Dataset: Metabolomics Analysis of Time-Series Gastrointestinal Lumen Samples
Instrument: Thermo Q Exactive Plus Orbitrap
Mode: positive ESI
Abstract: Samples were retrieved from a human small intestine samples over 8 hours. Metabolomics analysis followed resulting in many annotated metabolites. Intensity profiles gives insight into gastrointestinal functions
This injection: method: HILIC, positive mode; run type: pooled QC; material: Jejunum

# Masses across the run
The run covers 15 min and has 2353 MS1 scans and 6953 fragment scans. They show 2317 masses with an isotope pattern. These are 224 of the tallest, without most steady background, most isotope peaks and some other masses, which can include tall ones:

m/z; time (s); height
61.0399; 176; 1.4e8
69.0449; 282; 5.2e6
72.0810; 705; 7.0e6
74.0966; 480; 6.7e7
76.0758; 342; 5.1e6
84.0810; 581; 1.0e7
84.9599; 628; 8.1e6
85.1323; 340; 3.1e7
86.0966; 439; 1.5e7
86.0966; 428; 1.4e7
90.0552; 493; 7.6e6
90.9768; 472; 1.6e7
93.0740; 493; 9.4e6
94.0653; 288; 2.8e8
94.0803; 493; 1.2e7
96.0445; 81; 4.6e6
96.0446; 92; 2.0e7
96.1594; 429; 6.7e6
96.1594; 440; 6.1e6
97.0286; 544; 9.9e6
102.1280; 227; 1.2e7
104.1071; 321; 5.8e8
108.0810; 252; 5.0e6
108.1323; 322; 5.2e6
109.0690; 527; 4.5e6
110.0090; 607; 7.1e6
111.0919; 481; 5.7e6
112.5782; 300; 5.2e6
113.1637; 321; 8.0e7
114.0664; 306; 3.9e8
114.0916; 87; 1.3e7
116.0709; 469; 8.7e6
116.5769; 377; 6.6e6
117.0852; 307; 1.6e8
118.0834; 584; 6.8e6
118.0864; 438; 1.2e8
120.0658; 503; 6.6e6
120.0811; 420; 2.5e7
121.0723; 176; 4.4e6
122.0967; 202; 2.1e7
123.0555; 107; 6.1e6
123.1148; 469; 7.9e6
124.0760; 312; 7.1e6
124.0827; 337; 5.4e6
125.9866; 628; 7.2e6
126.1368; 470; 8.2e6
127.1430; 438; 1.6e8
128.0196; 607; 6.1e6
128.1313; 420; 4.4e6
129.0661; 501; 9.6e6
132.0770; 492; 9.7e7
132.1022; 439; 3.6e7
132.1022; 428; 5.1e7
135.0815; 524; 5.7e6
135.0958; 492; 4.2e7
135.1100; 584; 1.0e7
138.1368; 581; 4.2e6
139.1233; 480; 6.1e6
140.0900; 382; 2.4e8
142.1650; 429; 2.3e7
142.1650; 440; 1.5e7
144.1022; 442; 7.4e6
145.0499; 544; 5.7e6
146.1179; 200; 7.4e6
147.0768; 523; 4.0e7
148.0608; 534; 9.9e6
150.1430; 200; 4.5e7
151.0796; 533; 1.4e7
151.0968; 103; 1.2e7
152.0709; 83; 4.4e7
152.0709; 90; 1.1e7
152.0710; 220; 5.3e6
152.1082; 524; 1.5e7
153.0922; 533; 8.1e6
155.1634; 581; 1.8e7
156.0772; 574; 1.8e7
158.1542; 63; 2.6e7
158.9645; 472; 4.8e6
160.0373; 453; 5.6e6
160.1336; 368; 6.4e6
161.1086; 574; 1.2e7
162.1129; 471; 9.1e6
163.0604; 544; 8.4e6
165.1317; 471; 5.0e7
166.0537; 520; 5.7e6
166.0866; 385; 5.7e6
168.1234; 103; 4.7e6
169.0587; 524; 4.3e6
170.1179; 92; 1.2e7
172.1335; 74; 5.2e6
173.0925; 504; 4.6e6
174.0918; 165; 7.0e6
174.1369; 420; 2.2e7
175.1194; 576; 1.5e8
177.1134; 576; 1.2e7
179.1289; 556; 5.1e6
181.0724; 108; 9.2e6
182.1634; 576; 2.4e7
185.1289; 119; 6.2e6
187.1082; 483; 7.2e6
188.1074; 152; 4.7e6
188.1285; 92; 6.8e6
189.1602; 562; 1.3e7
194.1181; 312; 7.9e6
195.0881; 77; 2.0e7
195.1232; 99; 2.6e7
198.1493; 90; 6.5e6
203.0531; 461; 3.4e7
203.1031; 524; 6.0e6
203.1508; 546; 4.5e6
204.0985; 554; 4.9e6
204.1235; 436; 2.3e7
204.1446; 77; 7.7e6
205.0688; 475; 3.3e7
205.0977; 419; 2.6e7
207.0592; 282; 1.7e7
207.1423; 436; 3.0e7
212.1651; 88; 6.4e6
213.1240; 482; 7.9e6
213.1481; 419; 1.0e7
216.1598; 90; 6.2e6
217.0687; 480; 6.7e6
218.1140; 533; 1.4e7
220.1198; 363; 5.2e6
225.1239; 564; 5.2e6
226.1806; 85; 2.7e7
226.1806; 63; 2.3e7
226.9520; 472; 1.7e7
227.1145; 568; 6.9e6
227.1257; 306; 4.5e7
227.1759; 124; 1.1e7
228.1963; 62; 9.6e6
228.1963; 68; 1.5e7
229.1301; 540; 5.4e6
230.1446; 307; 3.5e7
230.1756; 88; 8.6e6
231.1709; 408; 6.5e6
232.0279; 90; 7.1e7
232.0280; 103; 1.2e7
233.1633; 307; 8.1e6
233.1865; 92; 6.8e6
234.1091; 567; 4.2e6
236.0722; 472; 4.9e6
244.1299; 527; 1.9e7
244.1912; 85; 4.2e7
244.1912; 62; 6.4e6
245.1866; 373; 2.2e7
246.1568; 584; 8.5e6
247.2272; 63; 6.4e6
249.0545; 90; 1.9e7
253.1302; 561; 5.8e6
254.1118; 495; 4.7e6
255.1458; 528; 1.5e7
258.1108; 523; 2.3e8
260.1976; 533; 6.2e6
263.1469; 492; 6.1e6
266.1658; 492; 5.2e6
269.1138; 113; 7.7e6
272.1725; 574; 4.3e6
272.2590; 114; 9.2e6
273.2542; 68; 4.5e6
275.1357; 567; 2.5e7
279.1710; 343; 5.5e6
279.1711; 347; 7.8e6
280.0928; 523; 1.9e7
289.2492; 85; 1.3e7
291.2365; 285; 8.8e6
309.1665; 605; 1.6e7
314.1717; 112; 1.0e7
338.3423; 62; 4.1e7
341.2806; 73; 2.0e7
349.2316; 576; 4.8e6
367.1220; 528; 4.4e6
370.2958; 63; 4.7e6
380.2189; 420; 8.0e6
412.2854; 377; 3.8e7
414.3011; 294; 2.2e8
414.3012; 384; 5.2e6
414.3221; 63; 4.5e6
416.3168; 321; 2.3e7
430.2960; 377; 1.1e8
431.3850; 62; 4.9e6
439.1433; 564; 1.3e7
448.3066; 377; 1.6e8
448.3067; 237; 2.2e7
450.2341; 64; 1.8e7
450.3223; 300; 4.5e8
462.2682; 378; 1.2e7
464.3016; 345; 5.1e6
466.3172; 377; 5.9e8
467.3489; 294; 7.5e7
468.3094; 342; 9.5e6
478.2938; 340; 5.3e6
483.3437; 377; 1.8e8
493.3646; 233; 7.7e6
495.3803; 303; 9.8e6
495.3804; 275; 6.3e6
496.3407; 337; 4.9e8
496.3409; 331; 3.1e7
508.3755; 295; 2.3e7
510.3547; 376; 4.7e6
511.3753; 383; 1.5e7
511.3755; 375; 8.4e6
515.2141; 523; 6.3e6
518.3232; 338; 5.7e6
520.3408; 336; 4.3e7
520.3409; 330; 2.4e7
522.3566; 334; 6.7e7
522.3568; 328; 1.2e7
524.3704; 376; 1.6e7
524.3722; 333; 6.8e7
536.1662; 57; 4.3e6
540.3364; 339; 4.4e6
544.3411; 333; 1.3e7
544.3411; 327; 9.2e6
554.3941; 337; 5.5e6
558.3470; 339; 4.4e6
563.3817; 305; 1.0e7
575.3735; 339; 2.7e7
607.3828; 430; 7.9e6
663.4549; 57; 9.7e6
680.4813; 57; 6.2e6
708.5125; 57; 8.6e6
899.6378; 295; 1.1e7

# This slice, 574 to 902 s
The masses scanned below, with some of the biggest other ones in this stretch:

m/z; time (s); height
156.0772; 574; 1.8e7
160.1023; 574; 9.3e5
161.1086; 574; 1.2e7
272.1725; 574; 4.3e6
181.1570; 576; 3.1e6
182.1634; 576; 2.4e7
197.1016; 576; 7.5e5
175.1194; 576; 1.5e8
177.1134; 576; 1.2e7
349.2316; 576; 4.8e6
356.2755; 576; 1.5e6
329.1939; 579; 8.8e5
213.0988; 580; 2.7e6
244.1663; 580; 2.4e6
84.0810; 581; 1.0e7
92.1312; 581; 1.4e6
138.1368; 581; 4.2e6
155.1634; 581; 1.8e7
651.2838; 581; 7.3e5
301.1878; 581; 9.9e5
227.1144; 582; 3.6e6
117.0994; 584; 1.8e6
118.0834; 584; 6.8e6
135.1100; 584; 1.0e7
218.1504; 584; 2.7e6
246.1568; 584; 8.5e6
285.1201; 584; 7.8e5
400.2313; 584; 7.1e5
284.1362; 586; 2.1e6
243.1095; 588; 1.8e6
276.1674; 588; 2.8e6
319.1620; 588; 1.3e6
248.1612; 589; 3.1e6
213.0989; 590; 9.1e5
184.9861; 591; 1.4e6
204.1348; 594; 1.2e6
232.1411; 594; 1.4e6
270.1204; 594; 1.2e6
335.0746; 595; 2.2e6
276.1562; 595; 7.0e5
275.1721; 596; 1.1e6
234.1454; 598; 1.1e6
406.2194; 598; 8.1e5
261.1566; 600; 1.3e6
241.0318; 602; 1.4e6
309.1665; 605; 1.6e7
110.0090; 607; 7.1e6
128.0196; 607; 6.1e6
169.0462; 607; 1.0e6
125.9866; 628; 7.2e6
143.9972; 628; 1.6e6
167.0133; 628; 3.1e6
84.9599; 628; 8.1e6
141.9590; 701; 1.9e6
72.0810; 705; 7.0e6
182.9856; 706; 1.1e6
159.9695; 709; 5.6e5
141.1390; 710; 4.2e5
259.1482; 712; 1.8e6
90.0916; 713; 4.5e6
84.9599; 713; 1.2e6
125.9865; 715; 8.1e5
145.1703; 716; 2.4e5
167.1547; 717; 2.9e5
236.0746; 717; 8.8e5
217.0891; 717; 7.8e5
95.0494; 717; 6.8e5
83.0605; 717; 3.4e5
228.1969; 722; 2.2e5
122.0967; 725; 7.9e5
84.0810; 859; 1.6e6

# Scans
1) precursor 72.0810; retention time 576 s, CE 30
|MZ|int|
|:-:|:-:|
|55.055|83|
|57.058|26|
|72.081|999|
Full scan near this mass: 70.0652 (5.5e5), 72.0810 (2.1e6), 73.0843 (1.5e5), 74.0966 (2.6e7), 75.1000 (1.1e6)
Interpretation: The ion is C4H10N+. (p = 1.00).
Peak formulas, by exact mass: 55.055 C4H7+ loss of NH3; 72.081 C4H10N+ precursor

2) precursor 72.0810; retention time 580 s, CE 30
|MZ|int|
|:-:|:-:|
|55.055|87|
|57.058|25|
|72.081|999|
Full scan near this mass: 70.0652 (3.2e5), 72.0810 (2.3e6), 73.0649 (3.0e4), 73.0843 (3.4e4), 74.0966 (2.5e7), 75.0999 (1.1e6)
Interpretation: The ion is C4H10N+. (p = 1.00).
Peak formulas, by exact mass: 55.055 C4H7+ loss of NH3; 72.081 C4H10N+ precursor

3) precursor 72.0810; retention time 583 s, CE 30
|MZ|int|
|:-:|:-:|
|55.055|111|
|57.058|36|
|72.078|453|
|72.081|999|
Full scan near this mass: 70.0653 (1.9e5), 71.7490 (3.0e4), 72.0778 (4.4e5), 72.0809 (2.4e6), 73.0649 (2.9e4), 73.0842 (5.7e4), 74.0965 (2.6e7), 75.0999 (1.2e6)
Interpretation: The ion is C4H10N+. (p = 1.00).
Peak formulas, by exact mass: 55.055 C4H7+ loss of NH3; 72.081 C4H10N+ precursor

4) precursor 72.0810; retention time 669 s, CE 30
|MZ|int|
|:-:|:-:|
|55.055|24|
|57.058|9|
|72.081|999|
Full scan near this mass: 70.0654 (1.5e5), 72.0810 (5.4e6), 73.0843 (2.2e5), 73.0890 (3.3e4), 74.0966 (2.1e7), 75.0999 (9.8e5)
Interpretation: C4H10N+; most likely C4H9N as [M+H]+. No structure assigned. (p = 0.92).
Possible structures (probability): Pyrrolidine, C1CCNC1 as [M+H]+ 25%; 1-amino-2-methylpropan-2-ol, CC(C)(O)CN as [M+H-H2O]+ 5%; something else 70%
Peak formulas, by exact mass: 55.055 C4H7+ loss of NH3; 72.081 C4H10N+ precursor

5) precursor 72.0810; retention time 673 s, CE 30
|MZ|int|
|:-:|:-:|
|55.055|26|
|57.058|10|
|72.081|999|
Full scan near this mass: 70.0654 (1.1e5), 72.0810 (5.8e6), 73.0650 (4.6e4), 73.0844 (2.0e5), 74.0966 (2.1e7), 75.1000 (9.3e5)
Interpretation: C4H10N+; most likely C4H9N as [M+H]+. No structure assigned. (p = 0.92).
Possible structures (probability): Pyrrolidine, C1CCNC1 as [M+H]+ 25%; 1-amino-2-methylpropan-2-ol, CC(C)(O)CN as [M+H-H2O]+ 5%; something else 70%
Peak formulas, by exact mass: 55.055 C4H7+ loss of NH3; 72.081 C4H10N+ precursor

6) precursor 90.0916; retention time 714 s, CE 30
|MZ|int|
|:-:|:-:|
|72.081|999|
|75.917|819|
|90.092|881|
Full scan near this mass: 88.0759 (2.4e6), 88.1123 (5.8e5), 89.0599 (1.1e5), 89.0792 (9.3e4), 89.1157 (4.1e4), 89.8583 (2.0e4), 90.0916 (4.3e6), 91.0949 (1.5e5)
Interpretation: C4H12NO+; most likely C4H11NO as [M+H]+. No structure assigned. (p = 0.95).
Possible structures for C4H11NO [M+H]+ (probability): Dimethylethanolamine, CN(C)CCO 10%; 2-(ethylamino)ethanol, CCNCCO 4%; N-methylpropan-1-amine oxide, CCC[NH+](C)[O-] 3%; something else 83%
Peak formulas, by exact mass: 72.081 C4H10N+ loss of H2O; 90.092 C4H12NO+ precursor

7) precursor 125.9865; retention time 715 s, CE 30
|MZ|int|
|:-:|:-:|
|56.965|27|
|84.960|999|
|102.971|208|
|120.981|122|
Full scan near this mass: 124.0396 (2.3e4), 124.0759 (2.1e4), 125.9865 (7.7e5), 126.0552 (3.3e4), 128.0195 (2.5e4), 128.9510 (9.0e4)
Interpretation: Reads as calcium adduct ion (CaC3H4NO2+). (p = 0.65)

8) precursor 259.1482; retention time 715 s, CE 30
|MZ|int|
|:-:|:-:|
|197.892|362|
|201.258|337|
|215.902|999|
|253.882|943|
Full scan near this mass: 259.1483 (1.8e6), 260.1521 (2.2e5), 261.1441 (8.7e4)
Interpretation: Likely inorganic or metal-containing ion. A better scan would help confirm this. (p = 0.78)

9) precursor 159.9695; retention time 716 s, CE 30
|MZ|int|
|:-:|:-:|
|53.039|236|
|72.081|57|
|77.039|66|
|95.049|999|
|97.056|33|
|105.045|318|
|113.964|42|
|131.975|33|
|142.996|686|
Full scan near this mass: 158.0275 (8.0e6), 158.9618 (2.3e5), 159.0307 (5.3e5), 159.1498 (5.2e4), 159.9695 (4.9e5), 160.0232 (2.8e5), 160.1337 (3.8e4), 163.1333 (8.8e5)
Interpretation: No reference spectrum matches. No formula scored well.

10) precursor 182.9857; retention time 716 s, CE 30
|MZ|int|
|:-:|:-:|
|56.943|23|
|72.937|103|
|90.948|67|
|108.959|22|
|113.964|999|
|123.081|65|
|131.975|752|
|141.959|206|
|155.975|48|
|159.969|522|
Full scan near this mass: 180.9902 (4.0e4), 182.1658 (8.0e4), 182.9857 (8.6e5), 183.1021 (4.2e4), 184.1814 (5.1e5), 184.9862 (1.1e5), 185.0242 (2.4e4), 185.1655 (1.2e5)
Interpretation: Likely inorganic or metal-containing ion. (p = 0.80)

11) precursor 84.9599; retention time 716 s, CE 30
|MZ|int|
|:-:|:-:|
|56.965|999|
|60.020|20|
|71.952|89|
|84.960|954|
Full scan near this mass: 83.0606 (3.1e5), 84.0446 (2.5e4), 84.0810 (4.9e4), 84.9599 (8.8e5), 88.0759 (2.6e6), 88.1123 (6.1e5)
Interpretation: Likely inorganic or metal-containing ion. A better scan would help confirm this. (p = 0.78)

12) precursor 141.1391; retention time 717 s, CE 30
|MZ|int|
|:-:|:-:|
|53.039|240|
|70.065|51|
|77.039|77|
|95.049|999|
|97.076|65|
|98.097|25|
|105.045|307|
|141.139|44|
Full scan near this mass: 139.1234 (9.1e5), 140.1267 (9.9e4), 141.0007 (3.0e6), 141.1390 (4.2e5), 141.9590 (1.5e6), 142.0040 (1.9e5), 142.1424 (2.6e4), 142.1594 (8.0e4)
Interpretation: C8H17N2+; most likely C8H16N2 as [M+H]+. No structure assigned. Much of the strong signal is not assigned to this ion. The spectrum may be mixed.

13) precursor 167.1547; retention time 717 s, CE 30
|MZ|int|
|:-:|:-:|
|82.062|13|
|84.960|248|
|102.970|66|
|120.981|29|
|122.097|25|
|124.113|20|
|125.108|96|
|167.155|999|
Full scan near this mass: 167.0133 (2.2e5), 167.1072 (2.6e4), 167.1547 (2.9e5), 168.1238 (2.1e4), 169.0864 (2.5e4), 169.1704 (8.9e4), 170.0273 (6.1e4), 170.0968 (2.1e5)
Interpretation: The ion is C10H19N2+. A better scan would help confirm this.

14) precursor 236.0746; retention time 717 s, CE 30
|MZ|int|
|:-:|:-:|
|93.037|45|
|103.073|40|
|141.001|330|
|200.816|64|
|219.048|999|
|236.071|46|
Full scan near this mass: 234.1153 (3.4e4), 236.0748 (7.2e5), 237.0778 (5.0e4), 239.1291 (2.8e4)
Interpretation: Best ion formula, uncertain: C12H14NO2S+. (p = 0.88).
Peak formulas, by exact mass: 93.037 C3H9OS+; 141.001 C6H5O2S+ loss of C6H9N; 219.048 C12H11O2S+ loss of NH3

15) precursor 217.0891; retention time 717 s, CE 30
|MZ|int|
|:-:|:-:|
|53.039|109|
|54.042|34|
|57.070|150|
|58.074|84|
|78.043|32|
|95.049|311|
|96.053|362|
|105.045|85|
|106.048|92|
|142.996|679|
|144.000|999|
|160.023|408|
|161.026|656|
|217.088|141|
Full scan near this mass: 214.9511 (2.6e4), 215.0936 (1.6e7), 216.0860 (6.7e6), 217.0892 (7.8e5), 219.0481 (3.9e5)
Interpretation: Reads as magnesium adduct ion (MgC4H16N3O4Na+). (p = 0.55)

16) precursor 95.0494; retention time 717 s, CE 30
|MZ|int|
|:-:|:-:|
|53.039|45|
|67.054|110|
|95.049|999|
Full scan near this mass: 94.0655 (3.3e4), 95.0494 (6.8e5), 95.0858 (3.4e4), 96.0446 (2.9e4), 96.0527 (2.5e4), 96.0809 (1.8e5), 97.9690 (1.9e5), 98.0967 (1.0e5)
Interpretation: C6H7O+; most likely C6H6O as [M+H]+. No structure assigned. (p = 0.86).
Possible structures for C6H6O [M+H]+ (probability): Phenol, Oc1ccccc1 41%; bicyclo[2.2.0]hex-5-en-2-one, O=C1CC2C=CC12 4%; something else 55%
Peak formulas, by exact mass: 53.039 C4H5+ loss of C2H2O; 67.054 C5H7+ loss of CO; 95.049 C6H7O+ precursor

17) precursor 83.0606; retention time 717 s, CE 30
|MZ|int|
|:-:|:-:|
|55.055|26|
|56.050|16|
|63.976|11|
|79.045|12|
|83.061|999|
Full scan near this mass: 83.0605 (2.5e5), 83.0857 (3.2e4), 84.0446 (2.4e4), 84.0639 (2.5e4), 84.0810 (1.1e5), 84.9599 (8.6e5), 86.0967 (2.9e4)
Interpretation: C4H7N2+; most likely C4H6N2 as [M+H]+. No structure assigned.

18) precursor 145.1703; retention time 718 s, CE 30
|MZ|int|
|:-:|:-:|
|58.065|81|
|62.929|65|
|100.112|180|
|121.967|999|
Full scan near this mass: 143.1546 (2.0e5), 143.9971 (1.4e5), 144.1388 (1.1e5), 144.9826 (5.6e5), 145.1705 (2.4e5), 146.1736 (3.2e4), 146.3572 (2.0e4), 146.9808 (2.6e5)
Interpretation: Best ion formula, uncertain: C8H21N2+. Much of the strong signal is not assigned to this ion. The spectrum may be mixed.

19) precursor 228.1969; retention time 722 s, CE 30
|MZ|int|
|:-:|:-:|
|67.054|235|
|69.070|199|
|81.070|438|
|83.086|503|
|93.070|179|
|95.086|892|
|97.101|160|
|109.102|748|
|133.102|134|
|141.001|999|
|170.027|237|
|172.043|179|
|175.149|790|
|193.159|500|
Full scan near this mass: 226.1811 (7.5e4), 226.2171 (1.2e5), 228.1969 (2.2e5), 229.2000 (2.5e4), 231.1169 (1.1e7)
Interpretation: The ion is C13H26NO2+. (p = 1.00).
Peak formulas, by exact mass: 67.054 C5H7+; 69.070 C5H9+; 81.070 C6H9+; 83.086 C6H11+; 93.070 C7H9+; 95.086 C7H11+; 97.101 C7H13+; 109.102 C8H13+; 133.102 C10H13+; 175.149 C13H19+ loss of 2 H2O + NH3; 193.159 C13H21O+ loss of H2O + NH3

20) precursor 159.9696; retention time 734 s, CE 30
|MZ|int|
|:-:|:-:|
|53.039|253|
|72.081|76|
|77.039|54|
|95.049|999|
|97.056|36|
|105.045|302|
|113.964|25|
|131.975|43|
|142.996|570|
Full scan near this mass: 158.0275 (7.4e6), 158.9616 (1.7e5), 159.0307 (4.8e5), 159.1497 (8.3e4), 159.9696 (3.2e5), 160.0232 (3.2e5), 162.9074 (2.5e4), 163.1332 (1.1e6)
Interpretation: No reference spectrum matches. No formula scored well.

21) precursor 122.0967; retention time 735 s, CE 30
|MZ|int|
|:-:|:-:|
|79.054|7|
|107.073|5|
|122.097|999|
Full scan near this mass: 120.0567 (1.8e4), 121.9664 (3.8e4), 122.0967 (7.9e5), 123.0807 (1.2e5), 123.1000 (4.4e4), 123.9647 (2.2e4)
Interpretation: C8H12N+; most likely C8H11N as [M+H]+. No structure assigned. A better scan would help confirm this. (p = 0.81).
Possible structures for C8H11N [M+H]+ (probability): 2,4,6-Trimethylpyridine, Cc1cc(C)nc(C)c1 24%; 2,4-Dimethylaniline, Cc1ccc(N)c(C)c1 6%; something else 70%
Peak formulas, by exact mass: 79.054 C6H7+ loss of C2H5N; 107.073 C7H9N+•; 122.097 C8H12N+ precursor

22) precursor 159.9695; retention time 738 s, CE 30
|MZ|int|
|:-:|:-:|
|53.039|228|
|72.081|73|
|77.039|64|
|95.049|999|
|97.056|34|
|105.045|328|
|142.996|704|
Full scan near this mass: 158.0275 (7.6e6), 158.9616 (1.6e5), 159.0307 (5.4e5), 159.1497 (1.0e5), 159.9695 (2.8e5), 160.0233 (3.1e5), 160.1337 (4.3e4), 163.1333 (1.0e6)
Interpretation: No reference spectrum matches. No formula scored well. The spectrum may be mixed.

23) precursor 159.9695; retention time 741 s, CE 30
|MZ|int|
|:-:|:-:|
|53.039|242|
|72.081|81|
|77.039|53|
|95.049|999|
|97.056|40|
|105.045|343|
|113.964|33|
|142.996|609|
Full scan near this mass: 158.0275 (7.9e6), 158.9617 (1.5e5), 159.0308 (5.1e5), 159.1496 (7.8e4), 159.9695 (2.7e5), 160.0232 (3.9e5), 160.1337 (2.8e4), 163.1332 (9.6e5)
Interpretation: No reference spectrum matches. No formula scored well. The spectrum may be mixed.

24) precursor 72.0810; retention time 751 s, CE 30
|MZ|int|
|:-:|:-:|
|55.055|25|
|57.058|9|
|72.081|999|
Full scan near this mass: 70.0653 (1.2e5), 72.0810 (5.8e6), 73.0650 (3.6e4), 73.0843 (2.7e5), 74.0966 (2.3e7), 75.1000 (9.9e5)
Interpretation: C4H10N+; most likely C4H9N as [M+H]+. No structure assigned. (p = 0.92).
Possible structures (probability): Pyrrolidine, C1CCNC1 as [M+H]+ 25%; 1-amino-2-methylpropan-2-ol, CC(C)(O)CN as [M+H-H2O]+ 5%; something else 70%
Peak formulas, by exact mass: 55.055 C4H7+ loss of NH3; 72.081 C4H10N+ precursor

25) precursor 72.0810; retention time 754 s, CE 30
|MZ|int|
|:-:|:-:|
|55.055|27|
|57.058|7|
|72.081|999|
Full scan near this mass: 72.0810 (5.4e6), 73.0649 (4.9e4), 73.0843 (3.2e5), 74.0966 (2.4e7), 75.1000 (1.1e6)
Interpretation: The ion is C4H10N+. (p = 1.00).
Peak formulas, by exact mass: 55.055 C4H7+ loss of NH3; 72.081 C4H10N+ precursor

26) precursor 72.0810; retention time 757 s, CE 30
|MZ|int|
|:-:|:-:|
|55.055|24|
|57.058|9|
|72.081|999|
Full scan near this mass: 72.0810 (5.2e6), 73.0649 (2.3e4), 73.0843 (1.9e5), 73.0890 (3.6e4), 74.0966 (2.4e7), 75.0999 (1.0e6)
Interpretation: C4H10N+; most likely C4H9N as [M+H]+. No structure assigned. (p = 0.92).
Possible structures (probability): Pyrrolidine, C1CCNC1 as [M+H]+ 25%; 1-amino-2-methylpropan-2-ol, CC(C)(O)CN as [M+H-H2O]+ 5%; something else 70%
Peak formulas, by exact mass: 55.055 C4H7+ loss of NH3; 72.081 C4H10N+ precursor

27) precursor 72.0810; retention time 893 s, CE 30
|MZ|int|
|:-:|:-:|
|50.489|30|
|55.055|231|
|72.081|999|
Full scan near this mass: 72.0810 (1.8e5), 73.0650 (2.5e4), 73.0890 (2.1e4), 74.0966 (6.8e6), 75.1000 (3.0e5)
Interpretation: The ion is C4H10N+. A better scan would help confirm this. (p = 0.98).
Peak formulas, by exact mass: 55.055 C4H7+ loss of NH3; 72.081 C4H10N+ precursor

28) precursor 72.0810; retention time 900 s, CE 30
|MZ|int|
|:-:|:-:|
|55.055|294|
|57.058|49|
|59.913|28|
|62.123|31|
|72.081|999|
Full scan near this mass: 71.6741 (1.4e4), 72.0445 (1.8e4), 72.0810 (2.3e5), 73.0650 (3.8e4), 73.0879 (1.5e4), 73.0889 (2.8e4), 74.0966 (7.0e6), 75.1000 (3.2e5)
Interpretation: The ion is C4H10N+. Possibly formed in the source. (p = 1.00).
Peak formulas, by exact mass: 55.055 C4H7+ loss of NH3; 72.081 C4H10N+ precursor

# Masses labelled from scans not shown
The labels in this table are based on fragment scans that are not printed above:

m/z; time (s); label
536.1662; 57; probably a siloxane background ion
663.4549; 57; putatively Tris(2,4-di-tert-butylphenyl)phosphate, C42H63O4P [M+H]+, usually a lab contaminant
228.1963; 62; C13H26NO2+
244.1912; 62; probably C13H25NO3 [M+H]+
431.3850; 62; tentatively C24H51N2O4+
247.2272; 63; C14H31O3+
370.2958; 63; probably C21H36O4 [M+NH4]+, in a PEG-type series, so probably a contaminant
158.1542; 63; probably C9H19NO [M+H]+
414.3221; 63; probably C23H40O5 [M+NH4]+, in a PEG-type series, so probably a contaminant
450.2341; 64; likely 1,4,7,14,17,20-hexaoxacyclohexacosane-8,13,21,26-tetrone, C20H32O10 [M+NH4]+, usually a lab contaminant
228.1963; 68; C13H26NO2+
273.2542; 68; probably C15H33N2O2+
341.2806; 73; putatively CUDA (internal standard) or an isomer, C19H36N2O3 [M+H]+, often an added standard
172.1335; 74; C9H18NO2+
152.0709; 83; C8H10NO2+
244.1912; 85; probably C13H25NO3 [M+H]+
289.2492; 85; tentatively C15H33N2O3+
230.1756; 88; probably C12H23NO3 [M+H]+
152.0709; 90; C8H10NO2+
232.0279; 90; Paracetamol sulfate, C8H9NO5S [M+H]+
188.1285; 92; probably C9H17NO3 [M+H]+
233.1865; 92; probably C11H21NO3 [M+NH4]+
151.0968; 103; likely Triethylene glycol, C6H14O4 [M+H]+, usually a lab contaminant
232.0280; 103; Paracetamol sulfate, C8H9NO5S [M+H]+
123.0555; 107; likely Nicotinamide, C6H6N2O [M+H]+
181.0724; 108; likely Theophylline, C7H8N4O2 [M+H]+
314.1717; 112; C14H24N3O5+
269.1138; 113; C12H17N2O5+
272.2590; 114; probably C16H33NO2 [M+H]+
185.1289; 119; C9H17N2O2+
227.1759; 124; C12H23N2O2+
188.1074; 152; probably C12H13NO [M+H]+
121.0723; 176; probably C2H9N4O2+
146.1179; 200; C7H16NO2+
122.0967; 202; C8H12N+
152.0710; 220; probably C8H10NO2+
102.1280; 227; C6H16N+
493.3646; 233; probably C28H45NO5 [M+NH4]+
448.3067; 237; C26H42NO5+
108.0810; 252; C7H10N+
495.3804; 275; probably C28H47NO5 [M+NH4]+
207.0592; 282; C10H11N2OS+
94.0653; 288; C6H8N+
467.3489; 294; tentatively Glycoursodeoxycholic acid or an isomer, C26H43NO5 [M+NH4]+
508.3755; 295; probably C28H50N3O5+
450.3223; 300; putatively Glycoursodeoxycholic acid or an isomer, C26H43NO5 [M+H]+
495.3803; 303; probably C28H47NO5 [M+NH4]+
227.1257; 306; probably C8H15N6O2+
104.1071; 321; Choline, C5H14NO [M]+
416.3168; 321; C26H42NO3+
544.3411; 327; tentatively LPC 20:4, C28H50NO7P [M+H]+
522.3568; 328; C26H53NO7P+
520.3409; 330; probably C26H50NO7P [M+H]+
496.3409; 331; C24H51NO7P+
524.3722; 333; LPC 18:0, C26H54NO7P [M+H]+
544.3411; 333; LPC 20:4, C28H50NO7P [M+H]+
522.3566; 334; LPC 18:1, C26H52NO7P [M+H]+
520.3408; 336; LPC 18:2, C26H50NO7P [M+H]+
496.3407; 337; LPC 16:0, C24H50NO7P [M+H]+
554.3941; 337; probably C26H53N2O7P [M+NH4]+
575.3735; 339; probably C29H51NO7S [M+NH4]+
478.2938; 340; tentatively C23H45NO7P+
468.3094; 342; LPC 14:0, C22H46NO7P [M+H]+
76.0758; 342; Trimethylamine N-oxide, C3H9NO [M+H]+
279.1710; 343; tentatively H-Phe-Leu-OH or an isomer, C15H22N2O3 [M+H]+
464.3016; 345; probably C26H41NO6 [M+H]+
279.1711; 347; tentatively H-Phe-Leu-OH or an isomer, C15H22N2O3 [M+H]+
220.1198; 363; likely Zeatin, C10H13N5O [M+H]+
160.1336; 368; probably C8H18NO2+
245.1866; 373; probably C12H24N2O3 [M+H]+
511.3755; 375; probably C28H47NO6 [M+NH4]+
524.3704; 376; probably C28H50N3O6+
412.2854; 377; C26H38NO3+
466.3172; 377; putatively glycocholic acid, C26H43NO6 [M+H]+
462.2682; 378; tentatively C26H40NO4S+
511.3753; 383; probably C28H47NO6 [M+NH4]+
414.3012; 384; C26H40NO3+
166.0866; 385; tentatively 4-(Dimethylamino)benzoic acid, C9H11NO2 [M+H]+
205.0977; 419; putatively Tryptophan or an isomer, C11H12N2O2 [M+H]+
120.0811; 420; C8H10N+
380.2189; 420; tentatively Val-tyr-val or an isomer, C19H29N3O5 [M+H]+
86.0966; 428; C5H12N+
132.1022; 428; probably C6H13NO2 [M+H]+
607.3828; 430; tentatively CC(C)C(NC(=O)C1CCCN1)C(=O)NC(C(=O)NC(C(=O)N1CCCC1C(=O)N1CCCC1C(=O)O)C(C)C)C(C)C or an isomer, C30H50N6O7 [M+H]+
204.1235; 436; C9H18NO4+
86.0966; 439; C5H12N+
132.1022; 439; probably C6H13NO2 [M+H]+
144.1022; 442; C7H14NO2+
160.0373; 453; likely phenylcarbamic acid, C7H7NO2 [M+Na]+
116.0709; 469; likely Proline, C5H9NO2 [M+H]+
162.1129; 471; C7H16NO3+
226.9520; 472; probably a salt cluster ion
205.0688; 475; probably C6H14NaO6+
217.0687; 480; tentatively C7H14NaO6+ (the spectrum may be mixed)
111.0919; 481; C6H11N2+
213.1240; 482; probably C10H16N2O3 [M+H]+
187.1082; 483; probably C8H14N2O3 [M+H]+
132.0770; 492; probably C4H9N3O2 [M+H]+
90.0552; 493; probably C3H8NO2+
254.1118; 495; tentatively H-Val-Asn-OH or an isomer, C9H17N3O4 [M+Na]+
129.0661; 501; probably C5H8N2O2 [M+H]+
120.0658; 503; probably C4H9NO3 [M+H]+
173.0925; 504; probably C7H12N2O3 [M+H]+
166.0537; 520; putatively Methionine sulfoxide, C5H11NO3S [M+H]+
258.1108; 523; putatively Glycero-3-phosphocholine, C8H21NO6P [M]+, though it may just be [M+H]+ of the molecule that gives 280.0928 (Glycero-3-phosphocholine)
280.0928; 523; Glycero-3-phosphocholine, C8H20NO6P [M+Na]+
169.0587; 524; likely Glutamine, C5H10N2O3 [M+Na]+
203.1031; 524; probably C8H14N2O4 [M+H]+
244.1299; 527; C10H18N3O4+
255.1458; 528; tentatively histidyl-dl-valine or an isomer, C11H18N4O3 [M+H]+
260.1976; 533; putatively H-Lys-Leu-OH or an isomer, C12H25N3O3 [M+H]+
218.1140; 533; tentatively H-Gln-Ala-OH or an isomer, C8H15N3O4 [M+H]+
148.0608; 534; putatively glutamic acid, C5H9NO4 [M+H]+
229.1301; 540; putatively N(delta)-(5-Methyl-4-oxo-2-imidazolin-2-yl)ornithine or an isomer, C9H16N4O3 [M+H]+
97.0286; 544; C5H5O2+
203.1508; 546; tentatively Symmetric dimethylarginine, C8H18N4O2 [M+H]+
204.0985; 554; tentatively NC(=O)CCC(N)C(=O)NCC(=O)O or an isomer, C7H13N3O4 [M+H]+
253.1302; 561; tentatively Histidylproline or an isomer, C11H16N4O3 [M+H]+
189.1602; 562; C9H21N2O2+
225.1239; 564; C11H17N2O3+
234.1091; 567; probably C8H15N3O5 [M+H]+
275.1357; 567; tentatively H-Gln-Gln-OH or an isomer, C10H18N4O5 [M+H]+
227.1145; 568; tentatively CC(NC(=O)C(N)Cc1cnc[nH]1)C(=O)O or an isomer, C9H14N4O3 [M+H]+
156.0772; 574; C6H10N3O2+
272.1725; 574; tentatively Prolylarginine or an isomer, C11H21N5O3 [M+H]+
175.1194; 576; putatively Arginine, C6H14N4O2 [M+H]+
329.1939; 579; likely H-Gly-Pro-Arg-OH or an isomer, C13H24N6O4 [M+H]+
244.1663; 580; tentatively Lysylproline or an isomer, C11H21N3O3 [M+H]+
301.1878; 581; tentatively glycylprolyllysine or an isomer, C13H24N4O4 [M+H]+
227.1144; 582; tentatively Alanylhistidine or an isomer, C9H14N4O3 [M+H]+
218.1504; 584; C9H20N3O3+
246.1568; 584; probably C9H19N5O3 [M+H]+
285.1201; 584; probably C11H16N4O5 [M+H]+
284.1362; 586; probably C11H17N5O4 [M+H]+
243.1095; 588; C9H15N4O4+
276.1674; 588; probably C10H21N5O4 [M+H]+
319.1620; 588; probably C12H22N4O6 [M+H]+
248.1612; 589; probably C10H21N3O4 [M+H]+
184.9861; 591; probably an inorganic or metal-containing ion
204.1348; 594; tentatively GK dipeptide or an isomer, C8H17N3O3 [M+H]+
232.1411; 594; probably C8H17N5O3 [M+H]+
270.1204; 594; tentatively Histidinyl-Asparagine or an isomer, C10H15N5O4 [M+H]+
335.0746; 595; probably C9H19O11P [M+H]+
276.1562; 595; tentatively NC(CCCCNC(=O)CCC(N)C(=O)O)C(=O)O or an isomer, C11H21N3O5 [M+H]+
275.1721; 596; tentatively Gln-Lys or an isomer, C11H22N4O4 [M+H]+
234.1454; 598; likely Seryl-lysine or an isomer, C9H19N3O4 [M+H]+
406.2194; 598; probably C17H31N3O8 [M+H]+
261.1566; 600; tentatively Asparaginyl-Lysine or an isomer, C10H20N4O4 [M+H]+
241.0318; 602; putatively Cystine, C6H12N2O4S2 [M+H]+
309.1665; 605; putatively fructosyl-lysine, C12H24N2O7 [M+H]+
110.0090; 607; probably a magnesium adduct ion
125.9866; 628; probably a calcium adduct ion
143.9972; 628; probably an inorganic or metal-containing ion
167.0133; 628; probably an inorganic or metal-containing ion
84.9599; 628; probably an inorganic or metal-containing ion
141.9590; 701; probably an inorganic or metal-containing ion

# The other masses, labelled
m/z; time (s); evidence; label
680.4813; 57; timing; probably [M+NH4]+ of the molecule that gives 663.4549 (putatively Tris(2,4-di-tert-butylphenyl)phosphate), usually a lab contaminant
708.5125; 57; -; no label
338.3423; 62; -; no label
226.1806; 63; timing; probably [M+H-H2O]+ of the molecule that gives 244.1912 (C13H25NO3)
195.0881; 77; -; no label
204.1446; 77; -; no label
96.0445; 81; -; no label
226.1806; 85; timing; probably [M+H-H2O]+ of the molecule that gives 244.1912 (C13H25NO3)
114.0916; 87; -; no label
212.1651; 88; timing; probably [M+H-H2O]+ of the molecule that gives 230.1756 (C12H23NO3)
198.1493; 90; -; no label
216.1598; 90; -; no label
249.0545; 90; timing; probably [M+NH4]+ of the molecule that gives 232.0279 (Paracetamol sulfate)
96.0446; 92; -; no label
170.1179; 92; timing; probably [M+H-H2O]+ of the molecule that gives 188.1285 (C9H17NO3)
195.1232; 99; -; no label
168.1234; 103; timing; probably [M+NH4]+ of the molecule that gives 151.0968 (likely Triethylene glycol), usually a lab contaminant
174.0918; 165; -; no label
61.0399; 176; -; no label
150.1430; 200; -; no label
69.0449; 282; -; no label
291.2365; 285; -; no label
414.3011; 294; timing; probably [M+H-2H2O]+ of the molecule that gives 467.3489 (tentatively Glycoursodeoxycholic acid or an isomer)
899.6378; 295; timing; probably [2M+H]+ of the molecule that gives 467.3489 (tentatively Glycoursodeoxycholic acid or an isomer)
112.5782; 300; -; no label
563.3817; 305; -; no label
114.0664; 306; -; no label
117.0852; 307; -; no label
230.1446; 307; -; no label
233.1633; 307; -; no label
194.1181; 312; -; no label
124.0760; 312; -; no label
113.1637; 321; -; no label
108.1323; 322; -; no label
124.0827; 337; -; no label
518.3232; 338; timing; probably [M+Na]+ of the molecule that gives 496.3407 (LPC 16:0)
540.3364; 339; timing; probably [M+H-H2O]+ of the molecule that gives 575.3735 (C29H51NO7S)
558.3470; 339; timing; probably [M+H]+ of the molecule that gives 575.3735 (C29H51NO7S)
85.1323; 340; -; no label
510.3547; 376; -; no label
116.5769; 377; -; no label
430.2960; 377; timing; probably [M+H-2H2O]+ of the molecule that gives 466.3172 (putatively glycocholic acid)
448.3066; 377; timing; probably [M+H-H2O]+ of the molecule that gives 466.3172 (putatively glycocholic acid)
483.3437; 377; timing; probably [M+NH4]+ of the molecule that gives 466.3172 (putatively glycocholic acid)
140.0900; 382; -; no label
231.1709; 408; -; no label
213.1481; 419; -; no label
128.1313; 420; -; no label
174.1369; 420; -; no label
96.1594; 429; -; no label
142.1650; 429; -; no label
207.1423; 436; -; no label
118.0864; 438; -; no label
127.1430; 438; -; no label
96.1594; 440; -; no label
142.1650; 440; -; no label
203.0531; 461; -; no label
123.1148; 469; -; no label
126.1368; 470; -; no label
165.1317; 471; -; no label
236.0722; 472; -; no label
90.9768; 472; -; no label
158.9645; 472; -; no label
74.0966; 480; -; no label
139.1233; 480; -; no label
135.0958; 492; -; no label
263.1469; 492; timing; probably [2M+H]+ of the molecule that gives 132.0770 (C4H9N3O2)
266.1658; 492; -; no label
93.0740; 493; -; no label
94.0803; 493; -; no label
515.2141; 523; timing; probably [2M+H]+ of the molecule that gives 280.0928 (Glycero-3-phosphocholine)
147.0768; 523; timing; probably [M+H]+ of the molecule that gives 169.0587 (likely Glutamine)
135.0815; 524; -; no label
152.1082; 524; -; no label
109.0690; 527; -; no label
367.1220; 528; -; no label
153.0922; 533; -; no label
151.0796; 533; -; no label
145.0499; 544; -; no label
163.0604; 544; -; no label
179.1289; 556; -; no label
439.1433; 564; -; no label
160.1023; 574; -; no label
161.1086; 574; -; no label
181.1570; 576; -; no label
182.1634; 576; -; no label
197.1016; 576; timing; probably [M+Na]+ of the molecule that gives 175.1194 (putatively Arginine)
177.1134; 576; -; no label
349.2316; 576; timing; probably [2M+H]+ of the molecule that gives 175.1194 (putatively Arginine)
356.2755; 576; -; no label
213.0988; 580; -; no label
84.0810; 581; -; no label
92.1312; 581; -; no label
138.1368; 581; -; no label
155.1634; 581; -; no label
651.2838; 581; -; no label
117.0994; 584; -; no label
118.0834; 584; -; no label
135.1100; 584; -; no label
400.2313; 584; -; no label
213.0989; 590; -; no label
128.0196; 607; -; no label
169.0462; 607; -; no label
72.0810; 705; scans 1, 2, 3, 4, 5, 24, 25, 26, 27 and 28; probably C4H9N [M+H]+
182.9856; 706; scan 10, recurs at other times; probably an inorganic or metal-containing ion (perhaps background, or a peak's tail)
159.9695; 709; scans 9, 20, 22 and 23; no label
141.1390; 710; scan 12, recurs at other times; probably C8H16N2 [M+H]+ (the spectrum may be mixed) (perhaps background, or a peak's tail)
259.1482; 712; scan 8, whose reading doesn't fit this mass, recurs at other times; no label (perhaps background, or a peak's tail)
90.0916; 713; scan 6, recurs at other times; probably C4H11NO [M+H]+ (perhaps background, or a peak's tail)
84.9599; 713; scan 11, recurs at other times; probably an inorganic or metal-containing ion (perhaps background, or a peak's tail)
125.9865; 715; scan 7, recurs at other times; probably a calcium adduct ion (perhaps background, or a peak's tail)
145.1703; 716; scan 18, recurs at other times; tentatively C8H21N2+ (the spectrum may be mixed) (perhaps background, or a peak's tail)
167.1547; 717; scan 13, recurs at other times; probably C10H19N2+ (perhaps background, or a peak's tail)
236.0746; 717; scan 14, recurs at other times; tentatively C12H14NO2S+ (perhaps background, or a peak's tail)
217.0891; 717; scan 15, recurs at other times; probably a magnesium adduct ion (perhaps background, or a peak's tail)
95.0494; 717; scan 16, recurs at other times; probably C6H6O [M+H]+ (perhaps background, or a peak's tail)
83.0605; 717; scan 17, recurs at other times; probably C4H6N2 [M+H]+ (perhaps background, or a peak's tail)
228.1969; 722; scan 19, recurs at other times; C13H26NO2+ (perhaps background, or a peak's tail)
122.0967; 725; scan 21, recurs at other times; probably C8H11N [M+H]+ (perhaps background, or a peak's tail)
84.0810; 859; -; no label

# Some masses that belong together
- At 57 s, 2 masses probably come from one molecule, putatively Tris(2,4-di-tert-butylphenyl)phosphate (C42H63O4P), usually a lab contaminant: 663.4549 [M+H]+ and 680.4813 [M+NH4]+.
- At 62 s, 2 masses probably come from one molecule, C13H25NO3: 244.1912 [M+H]+ and 226.1806 [M+H-H2O]+.
- At 85 s, 2 masses probably come from one molecule, C13H25NO3: 244.1912 [M+H]+ and 226.1806 [M+H-H2O]+.
- At 88 s, 2 masses probably come from one molecule, C12H23NO3: 230.1756 [M+H]+ and 212.1651 [M+H-H2O]+.
- At 90 s, 2 masses probably come from one molecule, Paracetamol sulfate (C8H9NO5S): 232.0279 [M+H]+ and 249.0545 [M+NH4]+.
- At 92 s, 2 masses probably come from one molecule, C9H17NO3: 188.1285 [M+H]+ and 170.1179 [M+H-H2O]+.
- At 103 s, 2 masses probably come from one molecule, likely Triethylene glycol (C6H14O4), usually a lab contaminant: 151.0968 [M+H]+ and 168.1234 [M+NH4]+.
- At 294 s, 3 masses probably come from one molecule, tentatively Glycoursodeoxycholic acid or an isomer (C26H43NO5): 467.3489 [M+NH4]+, 414.3011 [M+H-2H2O]+ and 899.6378 [2M+H]+.
- At 337 s, 2 masses probably come from one molecule, LPC 16:0 (C24H50NO7P): 496.3407 [M+H]+ and 518.3232 [M+Na]+.
- At 339 s, 3 masses probably come from one molecule, C29H51NO7S: 575.3735 [M+NH4]+, 558.3470 [M+H]+ and 540.3364 [M+H-H2O]+.
- At 377 s, 4 masses probably come from one molecule, putatively glycocholic acid (C26H43NO6): 466.3172 [M+H]+, 483.3437 [M+NH4]+, 448.3066 [M+H-H2O]+ and 430.2960 [M+H-2H2O]+.
- At 492 s, 2 masses probably come from one molecule, C4H9N3O2: 132.0770 [M+H]+ and 263.1469 [2M+H]+.
- At 523 s, 2 masses probably come from one molecule, Glycero-3-phosphocholine (C8H20NO6P): 280.0928 [M+Na]+ and 515.2141 [2M+H]+.
- At 524 s, 2 masses probably come from one molecule, likely Glutamine (C5H10N2O3): 169.0587 [M+Na]+ and 147.0768 [M+H]+.
- At 576 s, 3 masses probably come from one molecule, putatively Arginine (C6H14N4O2): 175.1194 [M+H]+, 197.1016 [M+Na]+ and 349.2316 [2M+H]+.